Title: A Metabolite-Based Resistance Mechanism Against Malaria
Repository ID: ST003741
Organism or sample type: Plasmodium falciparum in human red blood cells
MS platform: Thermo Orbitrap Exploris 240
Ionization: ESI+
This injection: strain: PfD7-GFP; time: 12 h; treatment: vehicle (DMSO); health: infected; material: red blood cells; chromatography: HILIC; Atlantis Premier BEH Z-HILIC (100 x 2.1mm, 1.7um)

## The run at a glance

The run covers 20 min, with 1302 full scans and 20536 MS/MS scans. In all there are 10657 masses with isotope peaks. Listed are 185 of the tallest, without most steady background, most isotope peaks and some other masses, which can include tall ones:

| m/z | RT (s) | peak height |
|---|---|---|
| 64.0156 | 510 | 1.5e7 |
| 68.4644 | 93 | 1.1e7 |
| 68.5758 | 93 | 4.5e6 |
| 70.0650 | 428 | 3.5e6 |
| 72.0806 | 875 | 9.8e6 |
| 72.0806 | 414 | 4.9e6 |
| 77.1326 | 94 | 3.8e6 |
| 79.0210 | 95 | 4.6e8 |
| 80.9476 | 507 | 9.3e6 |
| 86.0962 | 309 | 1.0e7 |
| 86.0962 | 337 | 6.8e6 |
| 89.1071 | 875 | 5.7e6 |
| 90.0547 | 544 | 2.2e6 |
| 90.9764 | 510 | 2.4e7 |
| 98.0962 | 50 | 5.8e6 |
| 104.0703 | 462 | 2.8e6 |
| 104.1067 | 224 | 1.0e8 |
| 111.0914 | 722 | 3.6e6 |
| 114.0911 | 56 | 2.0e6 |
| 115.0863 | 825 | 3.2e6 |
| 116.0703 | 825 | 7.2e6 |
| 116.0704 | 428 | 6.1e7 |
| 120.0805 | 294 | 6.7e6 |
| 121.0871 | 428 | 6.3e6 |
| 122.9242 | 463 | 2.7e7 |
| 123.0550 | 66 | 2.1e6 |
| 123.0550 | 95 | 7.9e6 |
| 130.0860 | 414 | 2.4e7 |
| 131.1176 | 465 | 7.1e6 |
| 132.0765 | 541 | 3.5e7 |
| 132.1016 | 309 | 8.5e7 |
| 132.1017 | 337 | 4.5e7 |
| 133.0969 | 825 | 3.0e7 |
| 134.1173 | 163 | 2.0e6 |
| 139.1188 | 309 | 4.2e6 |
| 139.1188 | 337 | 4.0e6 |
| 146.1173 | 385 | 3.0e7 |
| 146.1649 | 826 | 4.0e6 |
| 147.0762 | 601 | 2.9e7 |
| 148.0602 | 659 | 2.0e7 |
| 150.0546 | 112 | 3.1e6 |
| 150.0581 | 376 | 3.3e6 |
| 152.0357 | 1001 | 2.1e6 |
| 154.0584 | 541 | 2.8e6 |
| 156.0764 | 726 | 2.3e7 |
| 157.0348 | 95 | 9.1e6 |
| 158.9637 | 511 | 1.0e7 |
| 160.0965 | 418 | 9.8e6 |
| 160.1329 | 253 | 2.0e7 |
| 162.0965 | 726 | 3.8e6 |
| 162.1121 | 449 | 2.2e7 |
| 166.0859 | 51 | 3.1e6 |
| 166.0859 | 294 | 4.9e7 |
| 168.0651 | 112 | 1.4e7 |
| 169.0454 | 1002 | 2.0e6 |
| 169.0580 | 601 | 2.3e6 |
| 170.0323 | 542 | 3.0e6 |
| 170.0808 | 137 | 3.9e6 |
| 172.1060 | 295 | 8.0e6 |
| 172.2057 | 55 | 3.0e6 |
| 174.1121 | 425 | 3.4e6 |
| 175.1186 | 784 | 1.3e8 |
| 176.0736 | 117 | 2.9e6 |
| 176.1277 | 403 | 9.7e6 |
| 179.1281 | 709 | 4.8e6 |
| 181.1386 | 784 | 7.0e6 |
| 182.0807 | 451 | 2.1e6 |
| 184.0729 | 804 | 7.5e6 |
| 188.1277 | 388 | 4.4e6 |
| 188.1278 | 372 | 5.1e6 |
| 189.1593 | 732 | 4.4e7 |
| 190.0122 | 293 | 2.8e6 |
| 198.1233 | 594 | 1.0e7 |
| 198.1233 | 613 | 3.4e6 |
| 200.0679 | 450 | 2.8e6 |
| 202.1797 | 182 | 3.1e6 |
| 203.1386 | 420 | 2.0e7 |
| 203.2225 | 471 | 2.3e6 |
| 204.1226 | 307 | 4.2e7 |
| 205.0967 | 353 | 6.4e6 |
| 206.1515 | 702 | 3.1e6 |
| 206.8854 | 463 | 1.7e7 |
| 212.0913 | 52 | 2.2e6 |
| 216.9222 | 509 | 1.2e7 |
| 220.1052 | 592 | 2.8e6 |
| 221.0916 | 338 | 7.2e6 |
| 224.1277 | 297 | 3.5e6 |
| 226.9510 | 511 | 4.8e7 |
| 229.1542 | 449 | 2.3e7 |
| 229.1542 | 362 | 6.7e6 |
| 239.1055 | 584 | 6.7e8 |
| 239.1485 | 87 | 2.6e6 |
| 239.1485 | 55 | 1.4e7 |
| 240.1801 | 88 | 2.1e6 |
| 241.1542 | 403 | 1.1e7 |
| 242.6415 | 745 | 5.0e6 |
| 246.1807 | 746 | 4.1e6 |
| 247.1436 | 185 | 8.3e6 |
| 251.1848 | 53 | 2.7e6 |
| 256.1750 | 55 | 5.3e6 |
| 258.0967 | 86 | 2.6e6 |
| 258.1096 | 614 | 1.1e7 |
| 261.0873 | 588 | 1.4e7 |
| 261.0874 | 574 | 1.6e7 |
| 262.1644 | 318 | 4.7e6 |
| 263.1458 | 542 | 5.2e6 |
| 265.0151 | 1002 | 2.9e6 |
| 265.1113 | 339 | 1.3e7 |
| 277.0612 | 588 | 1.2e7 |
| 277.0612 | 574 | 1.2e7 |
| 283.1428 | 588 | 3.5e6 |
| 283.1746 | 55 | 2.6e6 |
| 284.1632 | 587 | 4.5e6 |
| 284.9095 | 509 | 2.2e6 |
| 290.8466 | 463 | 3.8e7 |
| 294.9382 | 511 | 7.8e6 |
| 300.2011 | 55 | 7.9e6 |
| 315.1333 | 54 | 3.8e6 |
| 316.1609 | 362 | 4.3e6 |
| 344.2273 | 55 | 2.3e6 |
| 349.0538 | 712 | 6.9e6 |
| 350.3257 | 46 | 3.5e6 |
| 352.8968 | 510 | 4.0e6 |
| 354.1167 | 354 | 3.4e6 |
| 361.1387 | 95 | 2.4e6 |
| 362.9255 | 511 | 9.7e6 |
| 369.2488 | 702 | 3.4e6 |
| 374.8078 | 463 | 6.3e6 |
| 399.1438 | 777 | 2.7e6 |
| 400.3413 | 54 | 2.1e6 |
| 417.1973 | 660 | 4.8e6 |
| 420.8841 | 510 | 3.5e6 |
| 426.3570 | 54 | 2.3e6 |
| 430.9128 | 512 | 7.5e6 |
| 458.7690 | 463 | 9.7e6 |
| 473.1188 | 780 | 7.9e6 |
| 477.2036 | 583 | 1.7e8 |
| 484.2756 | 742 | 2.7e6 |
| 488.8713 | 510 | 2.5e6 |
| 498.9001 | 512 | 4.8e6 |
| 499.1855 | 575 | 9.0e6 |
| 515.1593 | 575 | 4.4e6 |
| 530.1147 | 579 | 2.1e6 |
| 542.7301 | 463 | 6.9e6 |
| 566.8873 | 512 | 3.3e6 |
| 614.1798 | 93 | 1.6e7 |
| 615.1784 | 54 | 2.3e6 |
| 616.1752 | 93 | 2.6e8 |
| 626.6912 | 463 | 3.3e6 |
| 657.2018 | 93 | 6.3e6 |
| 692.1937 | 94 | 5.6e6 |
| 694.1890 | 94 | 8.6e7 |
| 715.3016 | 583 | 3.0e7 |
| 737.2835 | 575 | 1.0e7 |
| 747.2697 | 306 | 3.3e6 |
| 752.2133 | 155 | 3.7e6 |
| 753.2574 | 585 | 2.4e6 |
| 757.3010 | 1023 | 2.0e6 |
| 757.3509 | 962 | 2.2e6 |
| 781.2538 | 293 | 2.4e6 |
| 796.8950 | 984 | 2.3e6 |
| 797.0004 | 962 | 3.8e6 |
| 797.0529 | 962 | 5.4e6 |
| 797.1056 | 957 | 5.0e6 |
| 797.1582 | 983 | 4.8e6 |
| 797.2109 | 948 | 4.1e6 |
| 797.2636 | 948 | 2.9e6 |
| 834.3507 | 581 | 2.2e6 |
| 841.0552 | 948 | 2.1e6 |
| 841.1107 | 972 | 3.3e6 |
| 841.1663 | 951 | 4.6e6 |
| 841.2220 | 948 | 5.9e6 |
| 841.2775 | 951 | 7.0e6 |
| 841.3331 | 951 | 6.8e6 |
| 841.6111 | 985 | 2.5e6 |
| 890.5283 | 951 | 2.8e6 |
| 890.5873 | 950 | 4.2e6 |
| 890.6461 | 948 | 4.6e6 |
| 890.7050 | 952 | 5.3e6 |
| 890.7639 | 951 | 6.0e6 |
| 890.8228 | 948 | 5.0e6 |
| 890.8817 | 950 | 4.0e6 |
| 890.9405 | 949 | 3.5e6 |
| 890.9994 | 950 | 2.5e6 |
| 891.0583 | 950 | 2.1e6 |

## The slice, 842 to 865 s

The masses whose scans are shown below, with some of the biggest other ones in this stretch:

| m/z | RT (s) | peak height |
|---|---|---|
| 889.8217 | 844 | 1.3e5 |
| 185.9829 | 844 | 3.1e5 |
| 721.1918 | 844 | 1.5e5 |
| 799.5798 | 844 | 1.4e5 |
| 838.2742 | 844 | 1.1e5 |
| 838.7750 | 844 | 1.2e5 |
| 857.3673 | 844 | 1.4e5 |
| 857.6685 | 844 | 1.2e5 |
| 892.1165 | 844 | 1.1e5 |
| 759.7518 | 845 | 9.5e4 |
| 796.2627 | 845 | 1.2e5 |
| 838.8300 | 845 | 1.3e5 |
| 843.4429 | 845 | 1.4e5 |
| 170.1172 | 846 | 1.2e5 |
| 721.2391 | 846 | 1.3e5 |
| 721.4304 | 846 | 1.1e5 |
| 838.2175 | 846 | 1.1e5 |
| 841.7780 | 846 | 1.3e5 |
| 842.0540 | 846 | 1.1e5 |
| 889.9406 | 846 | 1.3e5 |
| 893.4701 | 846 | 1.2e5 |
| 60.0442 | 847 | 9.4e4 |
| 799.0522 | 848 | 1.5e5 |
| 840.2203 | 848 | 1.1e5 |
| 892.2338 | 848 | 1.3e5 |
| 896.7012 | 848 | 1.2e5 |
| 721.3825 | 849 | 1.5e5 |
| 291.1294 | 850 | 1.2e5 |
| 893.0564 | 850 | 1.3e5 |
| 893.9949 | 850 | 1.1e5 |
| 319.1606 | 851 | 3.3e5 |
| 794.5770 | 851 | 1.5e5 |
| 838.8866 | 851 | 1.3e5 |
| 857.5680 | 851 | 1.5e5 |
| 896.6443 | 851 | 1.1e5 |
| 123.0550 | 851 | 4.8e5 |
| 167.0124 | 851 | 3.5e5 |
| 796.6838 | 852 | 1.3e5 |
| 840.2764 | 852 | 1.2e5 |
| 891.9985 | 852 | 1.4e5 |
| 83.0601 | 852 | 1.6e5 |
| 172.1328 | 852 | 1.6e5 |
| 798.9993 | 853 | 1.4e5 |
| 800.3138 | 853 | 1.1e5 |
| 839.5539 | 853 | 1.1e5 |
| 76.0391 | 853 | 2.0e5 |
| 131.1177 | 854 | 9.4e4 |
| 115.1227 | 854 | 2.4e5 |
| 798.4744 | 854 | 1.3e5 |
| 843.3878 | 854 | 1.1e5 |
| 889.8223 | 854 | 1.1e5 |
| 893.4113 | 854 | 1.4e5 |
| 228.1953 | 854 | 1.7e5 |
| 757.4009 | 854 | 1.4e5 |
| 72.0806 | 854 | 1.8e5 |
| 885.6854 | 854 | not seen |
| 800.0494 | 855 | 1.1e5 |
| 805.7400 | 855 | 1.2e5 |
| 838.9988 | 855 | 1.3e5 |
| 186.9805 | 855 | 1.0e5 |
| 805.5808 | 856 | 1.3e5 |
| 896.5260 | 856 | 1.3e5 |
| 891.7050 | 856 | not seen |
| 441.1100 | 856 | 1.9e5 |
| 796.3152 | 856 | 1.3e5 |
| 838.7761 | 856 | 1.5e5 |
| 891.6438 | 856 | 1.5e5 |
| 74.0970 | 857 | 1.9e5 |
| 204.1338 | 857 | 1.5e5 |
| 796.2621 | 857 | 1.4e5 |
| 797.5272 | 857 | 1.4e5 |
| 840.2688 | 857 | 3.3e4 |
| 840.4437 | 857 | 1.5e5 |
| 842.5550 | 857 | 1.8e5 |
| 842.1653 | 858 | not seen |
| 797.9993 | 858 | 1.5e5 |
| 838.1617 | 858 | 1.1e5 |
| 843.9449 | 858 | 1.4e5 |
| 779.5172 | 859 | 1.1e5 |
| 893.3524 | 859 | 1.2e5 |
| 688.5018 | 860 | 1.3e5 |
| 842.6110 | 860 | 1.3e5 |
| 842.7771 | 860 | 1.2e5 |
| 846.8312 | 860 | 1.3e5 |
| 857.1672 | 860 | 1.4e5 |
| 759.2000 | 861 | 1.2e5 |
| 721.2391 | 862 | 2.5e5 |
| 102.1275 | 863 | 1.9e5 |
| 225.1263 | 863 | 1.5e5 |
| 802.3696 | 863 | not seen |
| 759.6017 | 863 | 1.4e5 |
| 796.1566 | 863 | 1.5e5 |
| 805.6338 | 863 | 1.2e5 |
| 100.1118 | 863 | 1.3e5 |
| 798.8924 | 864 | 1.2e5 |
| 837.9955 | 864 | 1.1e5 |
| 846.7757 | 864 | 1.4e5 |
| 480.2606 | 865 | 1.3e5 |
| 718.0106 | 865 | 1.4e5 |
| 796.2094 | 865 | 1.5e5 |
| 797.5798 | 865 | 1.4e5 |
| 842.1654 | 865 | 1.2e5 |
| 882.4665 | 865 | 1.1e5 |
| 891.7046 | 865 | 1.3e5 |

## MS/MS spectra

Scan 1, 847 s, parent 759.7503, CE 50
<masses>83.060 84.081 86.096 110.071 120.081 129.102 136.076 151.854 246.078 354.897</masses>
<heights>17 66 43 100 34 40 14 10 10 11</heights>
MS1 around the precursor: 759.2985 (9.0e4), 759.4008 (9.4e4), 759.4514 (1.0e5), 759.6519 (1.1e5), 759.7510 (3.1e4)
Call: Low-mass fragments fit 136.076 C8H10NO+, 129.102 C6H13N2O+, 120.081 C8H10N+, 110.071 C5H8N3+, 86.096 C5H12N+, 84.081 C5H10N+, 83.060 C4H7N2+. The spectrum may be mixed.

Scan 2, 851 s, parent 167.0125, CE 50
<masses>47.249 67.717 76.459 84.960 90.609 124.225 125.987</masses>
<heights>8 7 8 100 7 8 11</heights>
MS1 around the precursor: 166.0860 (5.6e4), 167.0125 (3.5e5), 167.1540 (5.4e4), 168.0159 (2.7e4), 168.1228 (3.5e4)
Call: Probably not a sample metabolite as such: calcium adduct ion, CaC5H7N2O2+. This scan alone may not settle the call. (p = 0.87)

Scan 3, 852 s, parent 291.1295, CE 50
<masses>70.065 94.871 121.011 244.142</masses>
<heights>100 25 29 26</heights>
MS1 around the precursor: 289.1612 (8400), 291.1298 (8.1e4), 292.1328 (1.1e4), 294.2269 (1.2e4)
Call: Tentative composition C10H19N4O6+. (p = 0.60).
Peak formulas, by exact mass: 70.065 C4H8N+
Possible structures for C10H18N4O6 [M+H]+ (probability): Argininosuccinic acid, N=C(NCCCC(N)C(=O)O)NC(CC(=O)O)C(=O)O 37% | something else 63%

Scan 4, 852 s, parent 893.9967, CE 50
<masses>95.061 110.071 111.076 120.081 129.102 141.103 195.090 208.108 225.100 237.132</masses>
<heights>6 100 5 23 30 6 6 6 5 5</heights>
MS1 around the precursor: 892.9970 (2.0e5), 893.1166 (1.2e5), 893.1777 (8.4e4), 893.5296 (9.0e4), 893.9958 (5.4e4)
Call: Low-mass fragments fit 129.102 C6H13N2O+, 120.081 C8H10N+, 110.071 C5H8N3+. The spectrum may be mixed.

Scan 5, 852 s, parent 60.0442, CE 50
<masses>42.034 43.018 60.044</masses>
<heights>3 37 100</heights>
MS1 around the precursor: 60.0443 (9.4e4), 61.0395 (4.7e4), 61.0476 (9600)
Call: The ion is C2H6NO+. (p = 1.00).
Peak formulas, by exact mass: 60.044 precursor | 43.018 C2H3O+ loss of NH3 | 42.034 C2H4N+ loss of H2O

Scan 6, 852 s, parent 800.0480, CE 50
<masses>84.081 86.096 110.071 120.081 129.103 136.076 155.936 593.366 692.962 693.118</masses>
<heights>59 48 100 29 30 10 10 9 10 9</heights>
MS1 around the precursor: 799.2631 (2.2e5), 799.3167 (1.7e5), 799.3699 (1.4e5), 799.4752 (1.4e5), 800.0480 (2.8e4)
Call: Low-mass fragments fit 136.076 C8H10NO+, 110.071 C5H8N3+, 86.096 C5H12N+, 84.081 C5H10N+. The spectrum may be mixed.

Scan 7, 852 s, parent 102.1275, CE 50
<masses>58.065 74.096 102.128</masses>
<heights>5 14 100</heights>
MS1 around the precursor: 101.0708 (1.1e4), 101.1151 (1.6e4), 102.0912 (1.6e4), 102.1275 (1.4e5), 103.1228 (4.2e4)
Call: C6H16N+; most likely C6H15N as [M+H]+. No structure assigned. (p = 0.91).
Peak formulas, by exact mass: 102.128 precursor | 74.096 C4H12N+ loss of C2H4 | 58.065 C3H8N+ loss of C3H8
Possible structures for C6H15N [M+H]+ (probability): Triethylamine, CCN(CC)CC 50% | something else 50%

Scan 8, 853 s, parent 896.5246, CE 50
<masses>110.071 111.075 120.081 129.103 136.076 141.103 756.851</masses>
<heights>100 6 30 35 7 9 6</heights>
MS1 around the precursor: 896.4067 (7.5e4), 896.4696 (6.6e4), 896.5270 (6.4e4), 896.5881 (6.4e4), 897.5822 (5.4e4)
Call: Low-mass fragments fit 141.103 C7H13N2O+, 136.076 C8H10NO+, 129.103 C6H13N2O+, 120.081 C8H10N+, 110.071 C5H8N3+. The spectrum may be mixed.

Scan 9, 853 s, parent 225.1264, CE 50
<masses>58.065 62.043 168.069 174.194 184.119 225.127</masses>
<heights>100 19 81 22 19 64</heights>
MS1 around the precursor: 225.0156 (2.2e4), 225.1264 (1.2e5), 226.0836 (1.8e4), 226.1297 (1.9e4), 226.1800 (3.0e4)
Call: Tentative composition C8H21N2O3S+. (p = 0.51).
Peak formulas, by exact mass: 225.127 precursor | 168.069 C5H14NO3S+ loss of C3H7N | 58.065 C3H8N+

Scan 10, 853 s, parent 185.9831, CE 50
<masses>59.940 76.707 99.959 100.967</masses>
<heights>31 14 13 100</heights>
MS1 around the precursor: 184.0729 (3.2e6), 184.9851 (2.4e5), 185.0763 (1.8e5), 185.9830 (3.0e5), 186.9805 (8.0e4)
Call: Reads as inorganic or metal-containing ion. (p = 0.80)

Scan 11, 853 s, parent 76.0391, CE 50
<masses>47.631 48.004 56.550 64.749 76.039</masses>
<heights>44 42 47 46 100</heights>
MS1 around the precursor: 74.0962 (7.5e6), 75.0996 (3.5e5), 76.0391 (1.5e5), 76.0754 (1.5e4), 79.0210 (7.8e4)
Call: Tentative composition C2H6NO2+. This scan alone may not settle the call. Some main peaks are unassigned, so the spectrum may be mixed.

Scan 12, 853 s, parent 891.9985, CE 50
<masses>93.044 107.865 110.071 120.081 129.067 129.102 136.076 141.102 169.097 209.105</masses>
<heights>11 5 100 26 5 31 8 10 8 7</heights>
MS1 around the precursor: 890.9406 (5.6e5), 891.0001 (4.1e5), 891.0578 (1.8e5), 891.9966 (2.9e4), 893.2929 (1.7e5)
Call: Low-mass fragments fit 169.097 C8H13N2O2+, 141.102 C7H13N2O+, 136.076 C8H10NO+, 129.102 C6H13N2O+, 120.081 C8H10N+, 110.071 C5H8N3+, 93.044 C5H5N2+. The spectrum may be mixed.

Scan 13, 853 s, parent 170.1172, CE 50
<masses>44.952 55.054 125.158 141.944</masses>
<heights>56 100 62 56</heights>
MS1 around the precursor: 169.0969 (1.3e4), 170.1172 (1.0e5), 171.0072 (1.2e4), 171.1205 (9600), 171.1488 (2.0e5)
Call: The ion is C9H16NO2+. Some main peaks are unassigned, so the spectrum may be mixed.

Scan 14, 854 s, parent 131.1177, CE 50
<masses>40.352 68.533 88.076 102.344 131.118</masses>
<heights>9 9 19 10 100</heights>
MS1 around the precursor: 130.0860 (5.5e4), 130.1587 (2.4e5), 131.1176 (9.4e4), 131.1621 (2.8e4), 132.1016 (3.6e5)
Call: The ion is C6H15N2O+. This scan alone may not settle the call.

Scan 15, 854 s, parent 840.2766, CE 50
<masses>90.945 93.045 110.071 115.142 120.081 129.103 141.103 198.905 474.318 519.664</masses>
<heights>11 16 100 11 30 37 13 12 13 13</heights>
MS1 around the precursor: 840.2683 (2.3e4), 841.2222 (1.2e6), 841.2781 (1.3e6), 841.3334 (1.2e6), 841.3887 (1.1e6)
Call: Low-mass fragments fit 129.103 C6H13N2O+, 120.081 C8H10N+, 110.071 C5H8N3+, 93.045 C5H5N2+. The spectrum may be mixed.

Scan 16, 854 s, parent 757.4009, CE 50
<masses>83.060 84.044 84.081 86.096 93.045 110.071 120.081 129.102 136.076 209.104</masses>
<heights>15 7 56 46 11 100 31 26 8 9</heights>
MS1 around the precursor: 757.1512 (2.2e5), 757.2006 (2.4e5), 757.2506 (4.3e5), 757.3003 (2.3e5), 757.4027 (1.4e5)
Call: Low-mass fragments fit 136.076 C8H10NO+, 129.102 C6H13N2O+, 120.081 C8H10N+, 110.071 C5H8N3+, 93.045 C5H5N2+, 86.096 C5H12N+, 84.081 C5H10N+, 84.044 C4H6NO+, 83.060 C4H7N2+. The spectrum may be mixed.

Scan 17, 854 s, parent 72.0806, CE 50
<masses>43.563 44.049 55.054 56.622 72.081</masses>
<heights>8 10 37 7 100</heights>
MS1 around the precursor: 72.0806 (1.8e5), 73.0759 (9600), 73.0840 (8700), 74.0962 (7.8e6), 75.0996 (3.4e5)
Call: C4H10N+; most likely C4H9N as [M+H]+. No structure assigned. (p = 0.88).
Peak formulas, by exact mass: 72.081 precursor | 55.054 C4H7+ loss of NH3 | 44.049 C2H6N+ loss of C2H4
Possible structures (probability): Pyrrolidine, C1CCNC1 as [M+H]+ 22% | 1-aminobutan-2-ol, CCC(O)CN as [M+H-H2O]+ 3% | something else 75%

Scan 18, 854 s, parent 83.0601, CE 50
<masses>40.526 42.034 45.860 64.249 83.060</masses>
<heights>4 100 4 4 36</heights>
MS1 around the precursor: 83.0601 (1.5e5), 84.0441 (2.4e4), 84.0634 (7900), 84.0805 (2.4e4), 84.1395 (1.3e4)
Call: The ion is C4H7N2+. This scan alone may not settle the call. (p = 0.98).
Peak formulas, by exact mass: 83.060 precursor | 42.034 C2H4N+ loss of C2H3N

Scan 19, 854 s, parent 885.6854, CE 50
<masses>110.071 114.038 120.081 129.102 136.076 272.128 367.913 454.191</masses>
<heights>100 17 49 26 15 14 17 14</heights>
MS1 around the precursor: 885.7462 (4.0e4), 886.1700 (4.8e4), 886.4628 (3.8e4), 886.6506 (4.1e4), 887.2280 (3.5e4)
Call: Low-mass fragments fit 129.102 C6H13N2O+, 120.081 C8H10N+, 110.071 C5H8N3+.

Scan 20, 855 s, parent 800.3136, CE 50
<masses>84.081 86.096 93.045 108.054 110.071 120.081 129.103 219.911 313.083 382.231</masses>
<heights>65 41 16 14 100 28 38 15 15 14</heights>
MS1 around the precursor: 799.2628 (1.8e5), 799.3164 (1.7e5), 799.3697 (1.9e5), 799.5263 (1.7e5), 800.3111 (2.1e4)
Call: Low-mass fragments fit 120.081 C8H10N+, 110.071 C5H8N3+, 93.045 C5H5N2+, 86.096 C5H12N+, 84.081 C5H10N+. The spectrum may be mixed.

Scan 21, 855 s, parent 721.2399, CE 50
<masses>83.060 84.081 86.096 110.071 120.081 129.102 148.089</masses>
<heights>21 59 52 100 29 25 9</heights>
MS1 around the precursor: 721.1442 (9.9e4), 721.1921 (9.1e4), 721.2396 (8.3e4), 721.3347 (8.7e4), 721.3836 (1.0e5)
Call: Low-mass fragments fit 129.102 C6H13N2O+, 120.081 C8H10N+, 110.071 C5H8N3+, 86.096 C5H12N+, 84.081 C5H10N+, 83.060 C4H7N2+. The spectrum may be mixed.

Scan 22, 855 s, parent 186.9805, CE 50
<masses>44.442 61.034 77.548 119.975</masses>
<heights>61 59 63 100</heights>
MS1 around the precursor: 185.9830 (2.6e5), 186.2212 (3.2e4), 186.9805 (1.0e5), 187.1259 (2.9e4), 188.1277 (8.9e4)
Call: Reads as inorganic or metal-containing ion. This scan alone may not settle the call. (p = 0.78)

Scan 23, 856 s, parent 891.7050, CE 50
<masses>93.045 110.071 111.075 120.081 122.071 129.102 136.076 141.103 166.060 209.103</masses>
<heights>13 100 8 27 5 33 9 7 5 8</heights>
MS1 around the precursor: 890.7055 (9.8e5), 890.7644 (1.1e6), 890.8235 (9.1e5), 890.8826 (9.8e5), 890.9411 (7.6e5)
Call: Low-mass fragments fit 141.103 C7H13N2O+, 136.076 C8H10NO+, 129.102 C6H13N2O+, 122.071 C6H8N3+, 120.081 C8H10N+, 110.071 C5H8N3+, 93.045 C5H5N2+.

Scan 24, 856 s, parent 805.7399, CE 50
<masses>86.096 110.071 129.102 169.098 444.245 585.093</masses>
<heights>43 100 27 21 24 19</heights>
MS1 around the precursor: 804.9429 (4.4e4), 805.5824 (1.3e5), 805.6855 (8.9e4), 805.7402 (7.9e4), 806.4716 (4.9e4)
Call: Low-mass fragments fit 129.102 C6H13N2O+, 110.071 C5H8N3+, 86.096 C5H12N+. The spectrum may be mixed.

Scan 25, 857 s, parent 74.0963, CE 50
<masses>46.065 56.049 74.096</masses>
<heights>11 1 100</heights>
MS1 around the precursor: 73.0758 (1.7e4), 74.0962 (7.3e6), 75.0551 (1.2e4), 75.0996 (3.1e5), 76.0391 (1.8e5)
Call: The ion is C4H12N+. (p = 1.00).
Peak formulas, by exact mass: 74.096 precursor | 46.065 C2H8N+ loss of C2H4

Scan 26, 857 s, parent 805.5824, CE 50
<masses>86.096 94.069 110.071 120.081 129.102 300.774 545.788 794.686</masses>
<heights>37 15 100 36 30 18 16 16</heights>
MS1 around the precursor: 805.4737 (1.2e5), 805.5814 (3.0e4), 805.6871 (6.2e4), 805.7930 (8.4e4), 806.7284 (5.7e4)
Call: Low-mass fragments fit 129.102 C6H13N2O+, 120.081 C8H10N+, 110.071 C5H8N3+, 86.096 C5H12N+. The spectrum may be mixed.

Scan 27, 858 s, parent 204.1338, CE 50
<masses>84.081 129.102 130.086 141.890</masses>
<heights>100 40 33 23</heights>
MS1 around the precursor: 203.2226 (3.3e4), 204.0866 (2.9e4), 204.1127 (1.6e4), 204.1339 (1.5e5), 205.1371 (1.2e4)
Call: C8H18N3O3+; most likely C8H17N3O3 as [M+H]+. No structure assigned. (p = 0.96).
Peak formulas, by exact mass: 130.086 C6H12NO2+ loss of C2H6N2O | 129.102 C6H13N2O+ loss of C2H5NO2 | 84.081 C5H10N+
Possible structures for C8H17N3O3 [M+H]+ (probability): GK dipeptide, NCCCCC(NC(=O)CN)C(=O)O 51% | lysylglycine, NCCCCC(N)C(=O)NCC(=O)O 10% | something else 39%

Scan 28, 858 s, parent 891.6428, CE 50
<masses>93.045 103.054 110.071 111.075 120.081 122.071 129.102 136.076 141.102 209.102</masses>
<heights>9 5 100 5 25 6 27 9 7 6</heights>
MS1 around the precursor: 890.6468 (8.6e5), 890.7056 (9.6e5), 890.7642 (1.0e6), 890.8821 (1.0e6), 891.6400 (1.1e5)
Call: Low-mass fragments fit 141.102 C7H13N2O+, 136.076 C8H10NO+, 129.102 C6H13N2O+, 122.071 C6H8N3+, 120.081 C8H10N+, 110.071 C5H8N3+, 103.054 C8H7+, 93.045 C5H5N2+. The spectrum may be mixed.

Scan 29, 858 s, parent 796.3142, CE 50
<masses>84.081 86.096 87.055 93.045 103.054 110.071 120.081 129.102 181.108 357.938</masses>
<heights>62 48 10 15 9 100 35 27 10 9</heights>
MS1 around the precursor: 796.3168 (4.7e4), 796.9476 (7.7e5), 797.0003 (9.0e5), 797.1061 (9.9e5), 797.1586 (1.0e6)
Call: Low-mass fragments fit 129.102 C6H13N2O+, 120.081 C8H10N+, 110.071 C5H8N3+, 103.054 C8H7+, 93.045 C5H5N2+, 87.055 C3H7N2O+, 86.096 C5H12N+, 84.081 C5H10N+. The spectrum may be mixed.

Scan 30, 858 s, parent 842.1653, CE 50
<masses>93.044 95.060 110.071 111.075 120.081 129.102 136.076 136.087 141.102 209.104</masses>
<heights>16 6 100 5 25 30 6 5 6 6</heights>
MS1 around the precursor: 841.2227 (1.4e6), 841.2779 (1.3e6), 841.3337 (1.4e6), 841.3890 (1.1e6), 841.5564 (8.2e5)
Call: Low-mass fragments fit 141.102 C7H13N2O+, 136.076 C8H10NO+, 129.102 C6H13N2O+, 120.081 C8H10N+, 110.071 C5H8N3+, 95.060 C5H7N2+, 93.044 C5H5N2+.

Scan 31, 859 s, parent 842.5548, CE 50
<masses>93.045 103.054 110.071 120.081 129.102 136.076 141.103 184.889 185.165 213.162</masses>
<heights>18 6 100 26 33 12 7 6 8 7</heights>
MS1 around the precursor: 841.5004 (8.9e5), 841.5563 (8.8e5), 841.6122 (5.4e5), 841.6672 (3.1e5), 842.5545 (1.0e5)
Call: Low-mass fragments fit 136.076 C8H10NO+, 129.102 C6H13N2O+, 120.081 C8H10N+, 110.071 C5H8N3+, 103.054 C8H7+, 93.045 C5H5N2+. The spectrum may be mixed.

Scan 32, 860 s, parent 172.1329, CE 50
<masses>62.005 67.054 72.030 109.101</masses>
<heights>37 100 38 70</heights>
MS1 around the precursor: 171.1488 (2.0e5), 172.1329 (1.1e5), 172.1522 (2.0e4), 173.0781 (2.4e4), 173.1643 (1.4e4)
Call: The ion is C9H18NO2+. (p = 0.99).
Peak formulas, by exact mass: 109.101 C8H13+ loss of CH5NO2 | 67.054 C5H7+

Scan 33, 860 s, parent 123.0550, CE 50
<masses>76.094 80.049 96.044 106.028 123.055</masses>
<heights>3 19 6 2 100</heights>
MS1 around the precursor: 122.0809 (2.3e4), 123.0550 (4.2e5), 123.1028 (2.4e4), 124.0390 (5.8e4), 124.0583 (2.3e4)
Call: [M+H]+ of C6H6N2O: Nicotinamide, NC(=O)c1cccnc1. (p = 0.91).
Peak formulas, by exact mass: 123.055 precursor | 106.028 C6H4NO+ loss of NH3 | 96.044 C5H6NO+ loss of HCN | 80.049 C5H6N+ loss of HNCO
Possible structures for C6H6N2O [M+H]+ (probability): Nicotinamide, NC(=O)c1cccnc1 91% | something else 9%

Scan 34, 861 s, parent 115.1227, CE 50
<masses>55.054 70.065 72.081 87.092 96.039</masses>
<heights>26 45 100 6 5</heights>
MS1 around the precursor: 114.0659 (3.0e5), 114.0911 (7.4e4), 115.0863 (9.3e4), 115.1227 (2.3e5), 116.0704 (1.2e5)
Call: C6H15N2+; most likely C6H14N2 as [M+H]+. No structure assigned. (p = 0.74).
Peak formulas, by exact mass: 87.092 C4H11N2+ loss of C2H4 | 72.081 C4H10N+ loss of C2H5N | 70.065 C4H8N+ loss of C2H7N | 55.054 C4H7+ loss of C2H8N2
Possible structures for C6H14N2 [M+H]+ (probability): 2,4,5-trimethylimidazolidine, CC1NC(C)C(C)N1 5% | 2-methyl-1,3-diazepane, CC1NCCCCN1 4% | N'-ethenylbutane-1,4-diamine, C=CNCCCCN 4% | 2-(aziridin-1-yl)-2-methylpropan-1-amine, CC(C)(CN)N1CC1 3% | something else 84%

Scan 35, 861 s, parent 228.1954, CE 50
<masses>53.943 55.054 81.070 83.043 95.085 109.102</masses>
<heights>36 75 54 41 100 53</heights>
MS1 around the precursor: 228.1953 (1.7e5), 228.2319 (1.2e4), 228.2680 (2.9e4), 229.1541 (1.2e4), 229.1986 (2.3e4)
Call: The ion is C13H26NO2+. (p = 1.00).
Peak formulas, by exact mass: 109.102 C8H13+ | 95.085 C7H11+ | 81.070 C6H9+ | 55.054 C4H7+

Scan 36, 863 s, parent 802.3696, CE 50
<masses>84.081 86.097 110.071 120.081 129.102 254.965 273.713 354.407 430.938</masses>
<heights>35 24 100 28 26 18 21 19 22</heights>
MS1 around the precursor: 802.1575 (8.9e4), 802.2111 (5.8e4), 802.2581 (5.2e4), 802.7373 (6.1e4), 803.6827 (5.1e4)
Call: Low-mass fragments fit 129.102 C6H13N2O+, 110.071 C5H8N3+, 86.097 C5H12N+, 84.081 C5H10N+.

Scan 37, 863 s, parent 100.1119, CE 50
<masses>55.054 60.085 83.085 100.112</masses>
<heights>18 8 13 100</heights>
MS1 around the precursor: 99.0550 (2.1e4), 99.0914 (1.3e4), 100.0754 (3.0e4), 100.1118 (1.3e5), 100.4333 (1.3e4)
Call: The ion is C6H14N+. (p = 1.00).
Peak formulas, by exact mass: 100.112 precursor | 83.085 C6H11+ loss of NH3 | 55.054 C4H7+ loss of C2H7N

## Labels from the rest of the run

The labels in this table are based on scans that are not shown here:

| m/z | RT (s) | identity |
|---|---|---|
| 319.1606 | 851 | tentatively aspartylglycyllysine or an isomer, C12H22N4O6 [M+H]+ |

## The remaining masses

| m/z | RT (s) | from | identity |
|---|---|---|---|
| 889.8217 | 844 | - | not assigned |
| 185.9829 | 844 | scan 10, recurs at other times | probably an inorganic or metal-containing ion (perhaps background, or a peak's tail) |
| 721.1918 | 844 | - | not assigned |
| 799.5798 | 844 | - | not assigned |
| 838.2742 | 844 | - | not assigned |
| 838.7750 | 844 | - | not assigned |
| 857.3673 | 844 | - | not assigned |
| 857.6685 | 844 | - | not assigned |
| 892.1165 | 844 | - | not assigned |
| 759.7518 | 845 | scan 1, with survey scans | probably an isotope peak of 757.7521 |
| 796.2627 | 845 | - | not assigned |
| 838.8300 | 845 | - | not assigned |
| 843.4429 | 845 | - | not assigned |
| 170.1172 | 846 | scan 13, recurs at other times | probably C9H16NO2+ (the spectrum may be mixed) (perhaps background, or a peak's tail) |
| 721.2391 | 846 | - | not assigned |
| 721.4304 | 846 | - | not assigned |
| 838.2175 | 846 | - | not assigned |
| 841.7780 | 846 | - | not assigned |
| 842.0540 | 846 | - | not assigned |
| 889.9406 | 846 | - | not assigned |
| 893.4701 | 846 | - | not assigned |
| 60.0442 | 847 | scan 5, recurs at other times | C2H6NO+ (perhaps background, or a peak's tail) |
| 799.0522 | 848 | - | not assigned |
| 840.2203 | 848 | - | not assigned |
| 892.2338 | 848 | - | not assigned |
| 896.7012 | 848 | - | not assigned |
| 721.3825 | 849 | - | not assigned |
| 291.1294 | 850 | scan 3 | tentatively C10H19N4O6+ |
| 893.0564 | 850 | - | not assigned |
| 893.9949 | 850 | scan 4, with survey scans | probably an isotope peak of 891.9985 |
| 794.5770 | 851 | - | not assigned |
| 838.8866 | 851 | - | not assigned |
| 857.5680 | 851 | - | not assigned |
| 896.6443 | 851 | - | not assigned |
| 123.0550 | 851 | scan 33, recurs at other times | Nicotinamide, C6H6N2O [M+H]+ (perhaps background, or a peak's tail) |
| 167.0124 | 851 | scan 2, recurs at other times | probably a calcium adduct ion (perhaps background, or a peak's tail) |
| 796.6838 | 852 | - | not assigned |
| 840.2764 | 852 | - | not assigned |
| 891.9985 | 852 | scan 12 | not assigned |
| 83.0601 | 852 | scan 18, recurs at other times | probably C4H7N2+ (perhaps background, or a peak's tail) |
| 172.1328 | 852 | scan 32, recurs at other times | C9H18NO2+ (perhaps background, or a peak's tail) |
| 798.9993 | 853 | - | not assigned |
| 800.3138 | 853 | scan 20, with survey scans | probably an isotope peak of 799.3165 |
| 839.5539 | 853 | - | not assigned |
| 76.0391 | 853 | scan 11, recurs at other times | tentatively C2H6NO2+ (the spectrum may be mixed) (perhaps background, or a peak's tail) |
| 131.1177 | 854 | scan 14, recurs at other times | probably C6H15N2O+ (perhaps background, or a peak's tail) |
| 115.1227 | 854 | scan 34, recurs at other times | probably C6H14N2 [M+H]+ (perhaps background, or a peak's tail) |
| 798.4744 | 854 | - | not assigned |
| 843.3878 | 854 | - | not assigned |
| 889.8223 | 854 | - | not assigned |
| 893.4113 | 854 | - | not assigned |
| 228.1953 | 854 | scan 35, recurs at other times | C13H26NO2+ (perhaps background, or a peak's tail) |
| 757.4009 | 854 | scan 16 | not assigned |
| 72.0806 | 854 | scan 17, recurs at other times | probably C4H9N [M+H]+ (perhaps background, or a peak's tail) |
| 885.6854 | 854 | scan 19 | not assigned |
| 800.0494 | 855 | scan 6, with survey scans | probably an isotope peak of 799.0522 |
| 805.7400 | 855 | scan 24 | not assigned |
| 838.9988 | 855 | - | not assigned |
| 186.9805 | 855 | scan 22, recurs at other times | probably an inorganic or metal-containing ion (perhaps background, or a peak's tail) |
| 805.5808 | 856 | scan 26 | not assigned |
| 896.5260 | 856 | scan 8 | not assigned |
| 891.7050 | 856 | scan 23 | not assigned |
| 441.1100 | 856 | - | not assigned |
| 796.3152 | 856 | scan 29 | not assigned |
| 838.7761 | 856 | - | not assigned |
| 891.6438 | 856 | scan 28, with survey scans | probably an isotope peak of 889.6453 |
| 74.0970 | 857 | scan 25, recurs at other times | C4H12N+ (perhaps background, or a peak's tail) |
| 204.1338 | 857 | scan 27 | probably C8H17N3O3 [M+H]+ |
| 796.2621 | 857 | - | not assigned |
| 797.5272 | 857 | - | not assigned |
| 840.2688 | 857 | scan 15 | not assigned |
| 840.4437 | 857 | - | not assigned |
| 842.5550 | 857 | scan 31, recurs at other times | not assigned (perhaps background, or a peak's tail) |
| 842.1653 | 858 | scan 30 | not assigned |
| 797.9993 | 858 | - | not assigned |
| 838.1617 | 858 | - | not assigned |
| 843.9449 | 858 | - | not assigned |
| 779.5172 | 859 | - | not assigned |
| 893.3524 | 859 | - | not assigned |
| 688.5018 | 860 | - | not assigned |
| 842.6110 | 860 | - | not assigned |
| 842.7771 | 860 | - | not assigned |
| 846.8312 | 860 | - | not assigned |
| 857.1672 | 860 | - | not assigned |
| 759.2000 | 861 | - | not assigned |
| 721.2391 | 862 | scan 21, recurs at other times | not assigned (perhaps background, or a peak's tail) |
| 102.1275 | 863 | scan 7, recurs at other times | probably C6H15N [M+H]+ (perhaps background, or a peak's tail) |
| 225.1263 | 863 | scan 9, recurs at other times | tentatively C8H21N2O3S+ (perhaps background, or a peak's tail) |
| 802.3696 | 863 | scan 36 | not assigned |
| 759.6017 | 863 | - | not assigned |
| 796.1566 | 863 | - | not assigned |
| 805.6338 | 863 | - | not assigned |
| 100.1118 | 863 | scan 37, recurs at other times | C6H14N+ (perhaps background, or a peak's tail) |
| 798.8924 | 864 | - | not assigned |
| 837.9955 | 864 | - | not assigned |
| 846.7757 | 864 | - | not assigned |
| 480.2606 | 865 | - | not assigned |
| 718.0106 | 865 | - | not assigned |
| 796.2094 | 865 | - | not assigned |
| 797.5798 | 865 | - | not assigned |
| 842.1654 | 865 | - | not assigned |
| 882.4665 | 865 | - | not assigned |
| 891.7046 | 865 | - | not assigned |